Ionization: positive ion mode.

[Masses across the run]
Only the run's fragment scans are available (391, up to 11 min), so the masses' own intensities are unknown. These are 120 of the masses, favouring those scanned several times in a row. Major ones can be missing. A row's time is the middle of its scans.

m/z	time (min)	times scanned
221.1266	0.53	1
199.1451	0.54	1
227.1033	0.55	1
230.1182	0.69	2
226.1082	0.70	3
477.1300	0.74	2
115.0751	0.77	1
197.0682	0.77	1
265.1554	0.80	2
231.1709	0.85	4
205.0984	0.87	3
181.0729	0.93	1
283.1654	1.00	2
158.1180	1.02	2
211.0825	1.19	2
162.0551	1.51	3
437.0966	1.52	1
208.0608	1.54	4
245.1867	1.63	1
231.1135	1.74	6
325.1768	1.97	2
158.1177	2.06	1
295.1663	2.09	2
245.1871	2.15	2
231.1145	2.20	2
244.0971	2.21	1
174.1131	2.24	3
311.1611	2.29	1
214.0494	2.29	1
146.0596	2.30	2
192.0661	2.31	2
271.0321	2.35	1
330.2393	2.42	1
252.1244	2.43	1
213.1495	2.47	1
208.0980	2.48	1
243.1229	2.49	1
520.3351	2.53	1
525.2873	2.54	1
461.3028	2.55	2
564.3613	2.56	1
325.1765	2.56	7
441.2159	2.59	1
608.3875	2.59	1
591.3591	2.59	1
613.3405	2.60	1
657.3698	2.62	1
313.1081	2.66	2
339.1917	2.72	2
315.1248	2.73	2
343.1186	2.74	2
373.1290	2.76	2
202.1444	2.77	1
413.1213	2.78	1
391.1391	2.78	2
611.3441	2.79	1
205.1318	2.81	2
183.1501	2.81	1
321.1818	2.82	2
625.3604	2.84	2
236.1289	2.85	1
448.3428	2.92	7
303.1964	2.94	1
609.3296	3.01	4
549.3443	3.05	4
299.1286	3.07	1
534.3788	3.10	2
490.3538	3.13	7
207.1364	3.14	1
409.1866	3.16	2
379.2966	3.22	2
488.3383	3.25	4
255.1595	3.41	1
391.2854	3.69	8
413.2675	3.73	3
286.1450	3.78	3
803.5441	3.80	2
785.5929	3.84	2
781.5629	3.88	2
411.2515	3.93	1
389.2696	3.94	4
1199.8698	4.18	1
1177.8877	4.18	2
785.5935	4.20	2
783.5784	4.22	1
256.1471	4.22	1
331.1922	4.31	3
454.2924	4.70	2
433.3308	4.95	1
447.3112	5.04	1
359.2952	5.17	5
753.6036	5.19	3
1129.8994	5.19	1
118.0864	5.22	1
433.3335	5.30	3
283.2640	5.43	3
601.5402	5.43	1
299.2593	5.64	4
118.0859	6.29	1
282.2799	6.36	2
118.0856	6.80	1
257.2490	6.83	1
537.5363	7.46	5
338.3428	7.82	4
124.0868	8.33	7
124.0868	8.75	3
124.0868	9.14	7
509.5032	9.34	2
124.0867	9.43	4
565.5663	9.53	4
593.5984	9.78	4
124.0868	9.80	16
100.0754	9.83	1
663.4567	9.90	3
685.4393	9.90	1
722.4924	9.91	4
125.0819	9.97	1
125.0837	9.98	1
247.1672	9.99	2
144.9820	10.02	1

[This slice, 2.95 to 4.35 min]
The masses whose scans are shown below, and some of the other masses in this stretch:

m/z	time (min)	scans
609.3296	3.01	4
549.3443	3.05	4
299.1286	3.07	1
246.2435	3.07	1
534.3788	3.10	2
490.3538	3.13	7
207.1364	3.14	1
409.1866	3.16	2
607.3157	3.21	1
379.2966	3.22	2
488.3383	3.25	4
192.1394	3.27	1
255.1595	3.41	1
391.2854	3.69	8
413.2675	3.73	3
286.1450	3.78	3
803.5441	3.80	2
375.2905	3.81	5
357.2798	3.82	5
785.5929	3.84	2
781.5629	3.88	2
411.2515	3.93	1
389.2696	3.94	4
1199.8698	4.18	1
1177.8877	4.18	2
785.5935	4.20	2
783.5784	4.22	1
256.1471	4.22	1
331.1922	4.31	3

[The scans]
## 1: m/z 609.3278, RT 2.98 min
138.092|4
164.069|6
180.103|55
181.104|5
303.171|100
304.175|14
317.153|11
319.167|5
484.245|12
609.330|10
C33H45N4O7+; most likely C33H44N4O7 as [M+H]+. No structure assigned. (p = 0.83).
Assigned peaks: 609.330: C33H45N4O7+ precursor | 317.153: C22H21O2+ | 303.171: C17H23N2O3+ | 138.092: C8H12NO+

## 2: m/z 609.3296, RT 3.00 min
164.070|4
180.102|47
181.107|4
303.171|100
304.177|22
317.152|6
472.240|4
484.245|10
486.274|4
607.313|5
C33H45N4O7+; most likely C33H44N4O7 as [M+H]+. No structure assigned. This scan alone may not settle the call. (p = 0.81).
Candidates for C33H44N4O7 [M+H]+, with the chance of each: CCC1=C(C)C(Cc2[nH]c(Cc3[nH]c(CC4NC(=O)C(C)=C4CCO)c(C)c3CCC(=O)O)c(CCC(=O)O)c2C)NC1=O (25%) | CC=C1C(=O)NC(Cc2[nH]c(Cc3[nH]c(=CC4NC(=O)C(C)C4CC)c(=CO)c3CCC(=O)O)c(CCC(=O)O)c2C)C1C (3%) | CCC1C(=O)NC(Cc2[nH]c(Cc3[nH]c(C=C4NC(=O)C(C)C4CC)c(C)c3CCC(=O)O)c(CCC(=O)O)c2C)C1=CO (3%) | other (69%)
Assigned peaks: 486.274: C30H36N3O3+ | 303.171: C17H23N2O3+ | 180.102: C10H14NO2+

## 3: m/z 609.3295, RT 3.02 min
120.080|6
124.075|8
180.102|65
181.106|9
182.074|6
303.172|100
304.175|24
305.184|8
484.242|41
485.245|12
C33H45N4O7+; most likely C33H44N4O7 as [M+H]+. No structure assigned. This scan alone may not settle the call. (p = 0.81).
Candidates for C33H44N4O7 [M+H]+, with the chance of each: CCC1=C(C)C(Cc2[nH]c(Cc3[nH]c(CC4NC(=O)C(C)=C4CCO)c(C)c3CCC(=O)O)c(CCC(=O)O)c2C)NC1=O (25%) | CC=C1C(=O)NC(Cc2[nH]c(Cc3[nH]c(=CC4NC(=O)C(C)C4CC)c(=CO)c3CCC(=O)O)c(CCC(=O)O)c2C)C1C (3%) | CCC1C(=O)NC(Cc2[nH]c(Cc3[nH]c(C=C4NC(=O)C(C)C4CC)c(C)c3CCC(=O)O)c(CCC(=O)O)c2C)C1=CO (3%) | other (69%)
Assigned peaks: 484.242: C26H34N3O6+ | 305.184: C17H25N2O3+ | 180.102: C10H14NO2+ | 124.075: C7H10NO+ | 120.080: C8H10N+

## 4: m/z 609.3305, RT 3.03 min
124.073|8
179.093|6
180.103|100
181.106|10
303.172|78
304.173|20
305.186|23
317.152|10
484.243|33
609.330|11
C33H45N4O7+; most likely C33H44N4O7 as [M+H]+. No structure assigned. This scan alone may not settle the call. (p = 0.80).
Candidates for C33H44N4O7 [M+H]+, with the chance of each: CCC1=C(C)C(Cc2[nH]c(Cc3[nH]c(CC4NC(=O)C(C)=C4CCO)c(C)c3CCC(=O)O)c(CCC(=O)O)c2C)NC1=O (22%) | CC=C1C(=O)NC(Cc2[nH]c(Cc3[nH]c(=CC4NC(=O)C(C)C4CC)c(=CO)c3CCC(=O)O)c(CCC(=O)O)c2C)C1C (3%) | CCC1C(=O)NC(Cc2[nH]c(Cc3[nH]c(C=C4NC(=O)C(C)C4CC)c(C)c3CCC(=O)O)c(CCC(=O)O)c2C)C1=CO (3%) | other (72%)
Assigned peaks: 609.330: C33H45N4O7+ precursor | 484.243: C26H34N3O6+ | 305.186: C17H25N2O3+ | 179.093: C8H11N4O+

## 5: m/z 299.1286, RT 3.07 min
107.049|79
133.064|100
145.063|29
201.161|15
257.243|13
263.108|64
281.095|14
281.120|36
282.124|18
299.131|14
Tentatively Enterolactone, O=C1OCC(Cc2cccc(O)c2)C1Cc1cccc(O)c1 (C18H18O4, [M+H]+). (p = 0.58).
Candidates for C18H18O4 [M+H]+, with the chance of each: Enterolactone, O=C1OCC(Cc2cccc(O)c2)C1Cc1cccc(O)c1 (58%) | 3,4-bis[(4-hydroxyphenyl)methyl]oxolan-2-one, O=C1OCC(Cc2ccc(O)cc2)C1Cc1ccc(O)cc1 (4%) | other (38%)
Assigned peaks: 282.124: C18H18O3+• | 263.108: C18H15O2+ (loss of 2 H2O) | 133.064: C9H9O+ | 107.049: C7H7O+

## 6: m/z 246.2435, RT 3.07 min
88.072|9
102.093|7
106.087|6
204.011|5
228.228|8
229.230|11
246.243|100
The ion is C14H32NO2+. This scan alone may not settle the call.

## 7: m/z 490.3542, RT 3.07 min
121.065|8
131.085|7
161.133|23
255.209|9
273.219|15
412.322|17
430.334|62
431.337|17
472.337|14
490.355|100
C29H48NO5+; most likely C29H47NO5 as [M+H]+. No structure assigned. (p = 0.88). Likely class: Steroids and steroid derivatives.
Candidates for C29H47NO5 [M+H]+, with the chance of each: CC(=O)OC1CC(CO)CNC12OC1CC3C4CCC5CC(O)CCC5(C)C4CCC3(C)C1C2C (in silico) (14%) | CC(=O)OC1CCC2(C)C(CCC3C2CCC2(C)C3CC3OC4(NCC(CO)CC4O)C(C)C32)C1 (in silico) (7%) | CC(=O)OC1CC2C3CCC4C(=O)C(O)CCC4(C)C3CCC2(C)C1C(C)C1NCC(C)CC1O (3%) | other (76%)
Assigned peaks: 490.355: C29H48NO5+ precursor | 430.334: C27H44NO3+ (loss of C2H4O2) | 412.322: C27H42NO2+ (loss of C2H6O3) | 273.219: C19H29O+ | 255.209: C19H27+ | 161.133: C12H17+ | 131.085: C10H11+ | 121.065: C8H9O+

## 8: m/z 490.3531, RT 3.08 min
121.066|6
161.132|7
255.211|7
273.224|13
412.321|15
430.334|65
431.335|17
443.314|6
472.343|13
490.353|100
C29H48NO5+; most likely C29H47NO5 as [M+H]+. No structure assigned. (p = 0.90).
Candidates for C29H47NO5 [M+H]+, with the chance of each: CC(=O)OC1CC(CO)CNC12OC1CC3C4CCC5CC(O)CCC5(C)C4CCC3(C)C1C2C (in silico) (15%) | CC(=O)OC1CCC2(C)C(CCC3C2CCC2(C)C3CC3OC4(NCC(CO)CC4O)C(C)C32)C1 (in silico) (3%) | other (82%)
Assigned peaks: 490.353: C29H48NO5+ precursor | 472.343: C29H46NO4+ (loss of H2O) | 443.314: C28H43O4+ (loss of CH5NO) | 430.334: C27H44NO3+ (loss of C2H4O2) | 412.321: C27H42NO2+ (loss of C2H6O3) | 255.211: C19H27+ | 161.132: C12H17+ | 121.066: C8H9O+

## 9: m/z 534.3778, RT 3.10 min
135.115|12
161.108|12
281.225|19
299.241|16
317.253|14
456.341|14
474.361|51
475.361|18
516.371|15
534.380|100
Ion formula probably C31H52NO6+. This scan alone may not settle the call.

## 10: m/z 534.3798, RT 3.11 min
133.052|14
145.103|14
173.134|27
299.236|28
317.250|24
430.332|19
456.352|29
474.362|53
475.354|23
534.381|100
Ion formula probably C31H52NO6+. This scan alone may not settle the call.

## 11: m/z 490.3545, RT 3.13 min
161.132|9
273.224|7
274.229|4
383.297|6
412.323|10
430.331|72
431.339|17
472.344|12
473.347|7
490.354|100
C29H48NO5+; most likely C29H47NO5 as [M+H]+. No structure assigned. (p = 0.90). Likely class: Steroids and steroid derivatives.
Candidates for C29H47NO5 [M+H]+, with the chance of each: CC(=O)OC1CC(CO)CNC12OC1CC3C4CCC5CC(O)CCC5(C)C4CCC3(C)C1C2C (in silico) (15%) | CC(=O)OC1CCC2(C)C(CCC3C2CCC2(C)C3CC3OC4(NCC(CO)CC4O)C(C)C32)C1 (in silico) (3%) | other (82%)
Assigned peaks: 490.354: C29H48NO5+ precursor | 472.344: C29H46NO4+ (loss of H2O) | 431.339: C27H45NO3+• | 430.331: C27H44NO3+ (loss of C2H4O2) | 412.323: C27H42NO2+ (loss of C2H6O3) | 383.297: C26H39O2+ | 161.132: C12H17+

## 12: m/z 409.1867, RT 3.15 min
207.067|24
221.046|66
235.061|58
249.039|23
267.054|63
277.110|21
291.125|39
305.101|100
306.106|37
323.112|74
Formula candidates: C22H25N4O4+ 0.22. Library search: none.

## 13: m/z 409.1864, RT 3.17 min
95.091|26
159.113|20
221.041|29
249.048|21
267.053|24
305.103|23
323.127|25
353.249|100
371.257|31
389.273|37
The ion is C21H29O8+. This scan alone may not settle the call. Some main peaks are unassigned, so the spectrum may be mixed.

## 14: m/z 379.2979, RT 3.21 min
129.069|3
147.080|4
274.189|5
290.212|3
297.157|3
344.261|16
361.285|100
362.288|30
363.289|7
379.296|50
Ion formula probably C22H39N2O3+. This scan alone may not settle the call. (p = 0.71).
Assigned peaks: 379.296: C22H39N2O3+ precursor | 361.285: C22H37N2O2+ (loss of H2O) | 147.080: C10H11O+

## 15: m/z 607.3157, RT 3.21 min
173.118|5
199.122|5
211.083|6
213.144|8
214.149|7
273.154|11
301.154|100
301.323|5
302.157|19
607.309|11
Ion formula probably C33H43N4O7+. This scan alone may not settle the call. (p = 0.72).
Assigned peaks: 607.309: C33H43N4O7+ precursor | 301.154: C17H21N2O3+ | 273.154: C11H21N4O4+ | 211.083: C8H11N4O3+ | 199.122: C13H15N2+ | 173.118: C9H17O3+

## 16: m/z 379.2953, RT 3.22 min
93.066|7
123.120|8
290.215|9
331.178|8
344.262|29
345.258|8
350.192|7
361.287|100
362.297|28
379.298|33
Ion formula probably C22H39N2O3+. (p = 0.52).
Assigned peaks: 379.298: C22H39N2O3+ precursor | 361.287: C22H37N2O2+ (loss of H2O) | 93.066: C2H9N2O2+

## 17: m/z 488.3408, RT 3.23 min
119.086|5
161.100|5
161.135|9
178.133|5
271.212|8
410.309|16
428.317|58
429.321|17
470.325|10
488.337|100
C29H46NO5+; most likely C29H45NO5 as [M+H]+. No structure assigned. (p = 0.90). Likely class: Steroids and steroid derivatives. This scan alone may not settle the call.
Assigned peaks: 488.337: C29H46NO5+ precursor | 470.325: C29H44NO4+ (loss of H2O) | 428.317: C27H42NO3+ (loss of C2H4O2) | 119.086: C9H11+

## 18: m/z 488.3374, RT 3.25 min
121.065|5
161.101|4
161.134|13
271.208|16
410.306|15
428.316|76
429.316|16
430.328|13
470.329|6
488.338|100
C29H46NO5+; most likely C29H45NO5 as [M+H]+. No structure assigned. (p = 0.91).
Assigned peaks: 488.338: C29H46NO5+ precursor | 470.329: C29H44NO4+ (loss of H2O) | 430.328: C27H44NO3+ (loss of C2H2O2) | 428.316: C27H42NO3+ (loss of C2H4O2) | 410.306: C27H40NO2+ (loss of C2H6O3) | 121.065: C8H9O+

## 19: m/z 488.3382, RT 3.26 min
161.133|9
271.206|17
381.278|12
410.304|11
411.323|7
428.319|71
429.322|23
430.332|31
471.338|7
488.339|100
C29H46NO5+; most likely C29H45NO5 as [M+H]+. No structure assigned.

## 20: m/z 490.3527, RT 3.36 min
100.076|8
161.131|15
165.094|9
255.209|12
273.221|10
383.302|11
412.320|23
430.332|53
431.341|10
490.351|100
The ion is C29H48NO5+. (p = 1.00). Likely class: Steroids and steroid derivatives.
Assigned peaks: 490.351: C29H48NO5+ precursor | 431.341: C27H45NO3+• | 430.332: C27H44NO3+ (loss of C2H4O2) | 412.320: C27H42NO2+ (loss of C2H6O3) | 273.221: C19H29O+ | 255.209: C19H27+ | 161.131: C12H17+ | 100.076: C5H10NO+

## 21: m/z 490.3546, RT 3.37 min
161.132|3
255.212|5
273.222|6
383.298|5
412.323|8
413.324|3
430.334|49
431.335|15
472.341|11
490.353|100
C29H48NO5+; most likely C29H47NO5 as [M+H]+. No structure assigned. (p = 0.88).
Candidates for C29H47NO5 [M+H]+, with the chance of each: CC(=O)OC1CC(CO)CNC12OC1CC3C4CCC5CC(O)CCC5(C)C4CCC3(C)C1C2C (in silico) (15%) | CC(=O)OC1CCC2(C)C(CCC3C2CCC2(C)C3CC3OC4(NCC(CO)CC4O)C(C)C32)C1 (in silico) (3%) | other (82%)
Assigned peaks: 490.353: C29H48NO5+ precursor | 472.341: C29H46NO4+ (loss of H2O) | 430.334: C27H44NO3+ (loss of C2H4O2) | 412.323: C27H42NO2+ (loss of C2H6O3) | 273.222: C19H29O+ | 161.132: C12H17+

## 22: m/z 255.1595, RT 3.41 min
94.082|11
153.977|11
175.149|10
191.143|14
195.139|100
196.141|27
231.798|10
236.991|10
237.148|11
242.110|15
Ion formula probably C14H23O4+. (p = 0.64).
Assigned peaks: 237.148: C14H21O3+ (loss of H2O) | 195.139: C12H19O2+ (loss of C2H4O2) | 191.143: C13H19O+ (loss of CH2O2 + H2O) | 175.149: C13H19+ (loss of CH4O4)

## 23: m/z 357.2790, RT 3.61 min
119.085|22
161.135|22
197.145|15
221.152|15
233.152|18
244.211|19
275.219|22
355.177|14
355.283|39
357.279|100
Ion formula probably C24H37O2+. Some main peaks are unassigned, so the spectrum may be mixed.

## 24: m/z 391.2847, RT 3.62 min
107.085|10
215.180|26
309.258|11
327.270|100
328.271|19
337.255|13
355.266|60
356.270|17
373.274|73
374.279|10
C24H39O4+; most likely C24H38O4 as [M+H]+. No structure assigned. (p = 0.76).
Assigned peaks: 373.274: C24H37O3+ (loss of H2O) | 337.255: C24H33O+ (loss of 3 H2O) | 327.270: C23H35O+ (loss of CH2O2 + H2O) | 309.258: C23H33+ | 215.180: C16H23+ | 107.085: C8H11+

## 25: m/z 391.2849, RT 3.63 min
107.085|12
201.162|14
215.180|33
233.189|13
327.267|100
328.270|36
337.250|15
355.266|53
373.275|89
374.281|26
Tentatively 12-Ketolithocholic acid, CC(CCC(=O)O)C1CCC2C3CCC4CC(O)CCC4(C)C3CC(=O)C12C or a related isomer (C24H38O4, [M+H]+). (p = 0.51).
Candidates for C24H38O4 [M+H]+, with the chance of each: 12-Ketolithocholic acid, CC(CCC(=O)O)C1CCC2C3CCC4CC(O)CCC4(C)C3CC(=O)C12C (12%) | 3beta-Hydroxy-11-oxo-5beta-cholan-24-oic Acid, CC(CCC(=O)O)C1CCC2C3CCC4CC(O)CCC4(C)C3C(=O)CC12C (8%) | CC(CCC(=O)O)C1CCC2C3CCC4CCCCC4(C)C3C(=O)C(O)C12C (4%) | 3a,7k-chenodeoxy-cholic-acid, CC(CCC(=O)O)C1CCC2C3C(=O)CC4CC(O)CCC4(C)C3CCC12C (4%) | other (72%)
Assigned peaks: 373.275: C24H37O3+ (loss of H2O) | 337.250: C24H33O+ (loss of 3 H2O) | 327.267: C23H35O+ (loss of CH2O2 + H2O) | 233.189: C16H25O+ | 215.180: C16H23+ | 107.085: C8H11+

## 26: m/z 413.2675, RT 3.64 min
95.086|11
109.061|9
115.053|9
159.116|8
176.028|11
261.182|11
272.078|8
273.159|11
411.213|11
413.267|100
Appears at about the same time as scan 25, and the two masses fit one molecule, C24H38O4, as [M+H]+ there and [M+Na]+ here. That would make the ion C24H38NaO4+.

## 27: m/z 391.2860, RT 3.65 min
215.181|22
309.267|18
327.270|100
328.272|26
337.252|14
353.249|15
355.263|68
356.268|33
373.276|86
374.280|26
The ion is C24H39O4+. This scan alone may not settle the call. (p = 0.97).
Assigned peaks: 355.263: C24H35O2+ (loss of 2 H2O) | 337.252: C24H33O+ (loss of 3 H2O) | 327.270: C23H35O+ (loss of CH2O2 + H2O) | 215.181: C16H23+

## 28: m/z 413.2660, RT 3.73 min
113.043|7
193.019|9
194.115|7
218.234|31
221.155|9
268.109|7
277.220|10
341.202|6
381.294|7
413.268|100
Comes out with scan 25, and together they fit one molecule, C24H38O4, as [M+H]+ there and [M+Na]+ here. That would make the ion C24H38NaO4+.

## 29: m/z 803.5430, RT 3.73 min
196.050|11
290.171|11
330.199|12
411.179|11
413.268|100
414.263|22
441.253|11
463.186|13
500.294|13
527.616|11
Ion formula probably C48H76NaO8+. (p = 0.79). Likely class: Steroids and steroid derivatives.
Assigned peaks: 414.263: C22H38O7+• | 196.050: C11H9NaO2+•

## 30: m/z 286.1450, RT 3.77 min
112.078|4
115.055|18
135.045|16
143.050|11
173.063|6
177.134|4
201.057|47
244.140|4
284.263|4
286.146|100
The ion is C17H20NO3+.

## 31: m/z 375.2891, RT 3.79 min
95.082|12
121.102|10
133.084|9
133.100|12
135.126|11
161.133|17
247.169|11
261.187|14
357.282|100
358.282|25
The ion is C24H39O3+. This scan alone may not settle the call.

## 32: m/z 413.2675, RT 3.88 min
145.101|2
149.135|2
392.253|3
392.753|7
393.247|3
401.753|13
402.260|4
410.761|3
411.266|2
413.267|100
This mass peaks at the same time as that of scan 25, and the two masses fit one molecule, C24H38O4, as [M+H]+ there and [M+Na]+ here. The ion is then C24H38NaO4+.

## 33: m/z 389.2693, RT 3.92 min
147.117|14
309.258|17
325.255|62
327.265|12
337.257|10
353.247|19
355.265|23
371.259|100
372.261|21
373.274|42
The ion is C24H37O4+.

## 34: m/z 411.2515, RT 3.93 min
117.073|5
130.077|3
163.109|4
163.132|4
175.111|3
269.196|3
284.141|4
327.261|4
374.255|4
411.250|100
Ion formula probably C24H36NaO4+. This scan alone may not settle the call.

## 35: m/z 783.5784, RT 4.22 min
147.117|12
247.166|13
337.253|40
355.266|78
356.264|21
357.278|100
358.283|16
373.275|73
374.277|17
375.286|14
Ion formula probably C48H79O8+. This scan alone may not settle the call. (p = 0.73).
Candidates for C48H78O8 [M+H]+, with the chance of each: CC(CCC(=O)O)C1CCC2C3C(O)CC4CC(OC(=O)CCC(C)C5CCC6C7C(O)CC8CC(O)CCC8(C)C7CC(O)C56C)CCC4(C)C3CCC12C (21%) | CC(CCC(=O)OC1CCC2(C)C(C1)CC(O)C1C2CC(O)C2(C)C(C(C)CCC(=O)O)CCC12)C1CCC2C3CCC4CC(O)CCC4(C)C3CC(O)C12C (6%) | CC(CCC(=O)OC1CCC2(C)C(C1)CC(O)C1C2CC(O)C2(C)C(C(C)CCC(=O)O)CCC12)C1CCC2C3C(O)CC4CC(O)CCC4(C)C3CCC12C (6%) | other (67%)
Assigned peaks: 373.275: C24H37O3+ | 357.278: C24H37O2+ | 337.253: C24H33O+ | 147.117: C11H15+

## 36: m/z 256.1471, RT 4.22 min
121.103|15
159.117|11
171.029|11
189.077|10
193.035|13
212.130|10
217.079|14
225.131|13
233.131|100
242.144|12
Formula: undetermined. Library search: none.

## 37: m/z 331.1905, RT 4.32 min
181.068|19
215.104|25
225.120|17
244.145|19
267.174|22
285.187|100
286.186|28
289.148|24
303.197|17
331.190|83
C20H27O4+; most likely C20H26O4 as [M+H]+. No structure assigned.

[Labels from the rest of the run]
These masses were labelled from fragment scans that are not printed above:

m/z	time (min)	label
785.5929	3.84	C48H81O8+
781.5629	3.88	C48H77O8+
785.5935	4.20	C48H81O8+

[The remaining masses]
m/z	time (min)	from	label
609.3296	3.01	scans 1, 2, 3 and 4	probably C33H44N4O7 [M+H]+
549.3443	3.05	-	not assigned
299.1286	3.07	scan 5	tentatively Enterolactone, C18H18O4 [M+H]+
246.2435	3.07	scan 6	probably C14H32NO2+
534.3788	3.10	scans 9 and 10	tentatively C31H52NO6+
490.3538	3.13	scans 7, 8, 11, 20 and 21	probably C29H47NO5 [M+H]+
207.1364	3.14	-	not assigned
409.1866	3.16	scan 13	probably C21H29O8+ (the spectrum may be mixed)
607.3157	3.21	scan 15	tentatively C33H43N4O7+
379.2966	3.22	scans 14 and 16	tentatively C22H39N2O3+
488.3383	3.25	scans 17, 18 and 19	probably C29H45NO5 [M+H]+
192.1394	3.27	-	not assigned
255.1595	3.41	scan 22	tentatively C14H23O4+
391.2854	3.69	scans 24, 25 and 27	tentatively 12-Ketolithocholic acid or an isomer, C24H38O4 [M+H]+
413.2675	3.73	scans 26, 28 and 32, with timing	probably [M+Na]+ of the molecule that gives 391.2854 (tentatively 12-Ketolithocholic acid or an isomer)
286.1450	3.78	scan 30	probably C17H20NO3+
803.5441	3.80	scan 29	tentatively C48H76NaO8+
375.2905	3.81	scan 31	probably C24H39O3+
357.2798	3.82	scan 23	tentatively C24H37O2+ (the spectrum may be mixed)
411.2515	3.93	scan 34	tentatively C24H36NaO4+
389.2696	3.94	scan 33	probably C24H37O4+
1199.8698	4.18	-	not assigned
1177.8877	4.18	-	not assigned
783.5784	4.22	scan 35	tentatively C48H79O8+
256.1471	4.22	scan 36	not assigned
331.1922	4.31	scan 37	probably C20H26O4 [M+H]+

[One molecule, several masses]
- At 3.69 min, 2 masses probably come from one molecule, tentatively 12-Ketolithocholic acid or an isomer (C24H38O4): 391.2854 [M+H]+ and 413.2675 [M+Na]+.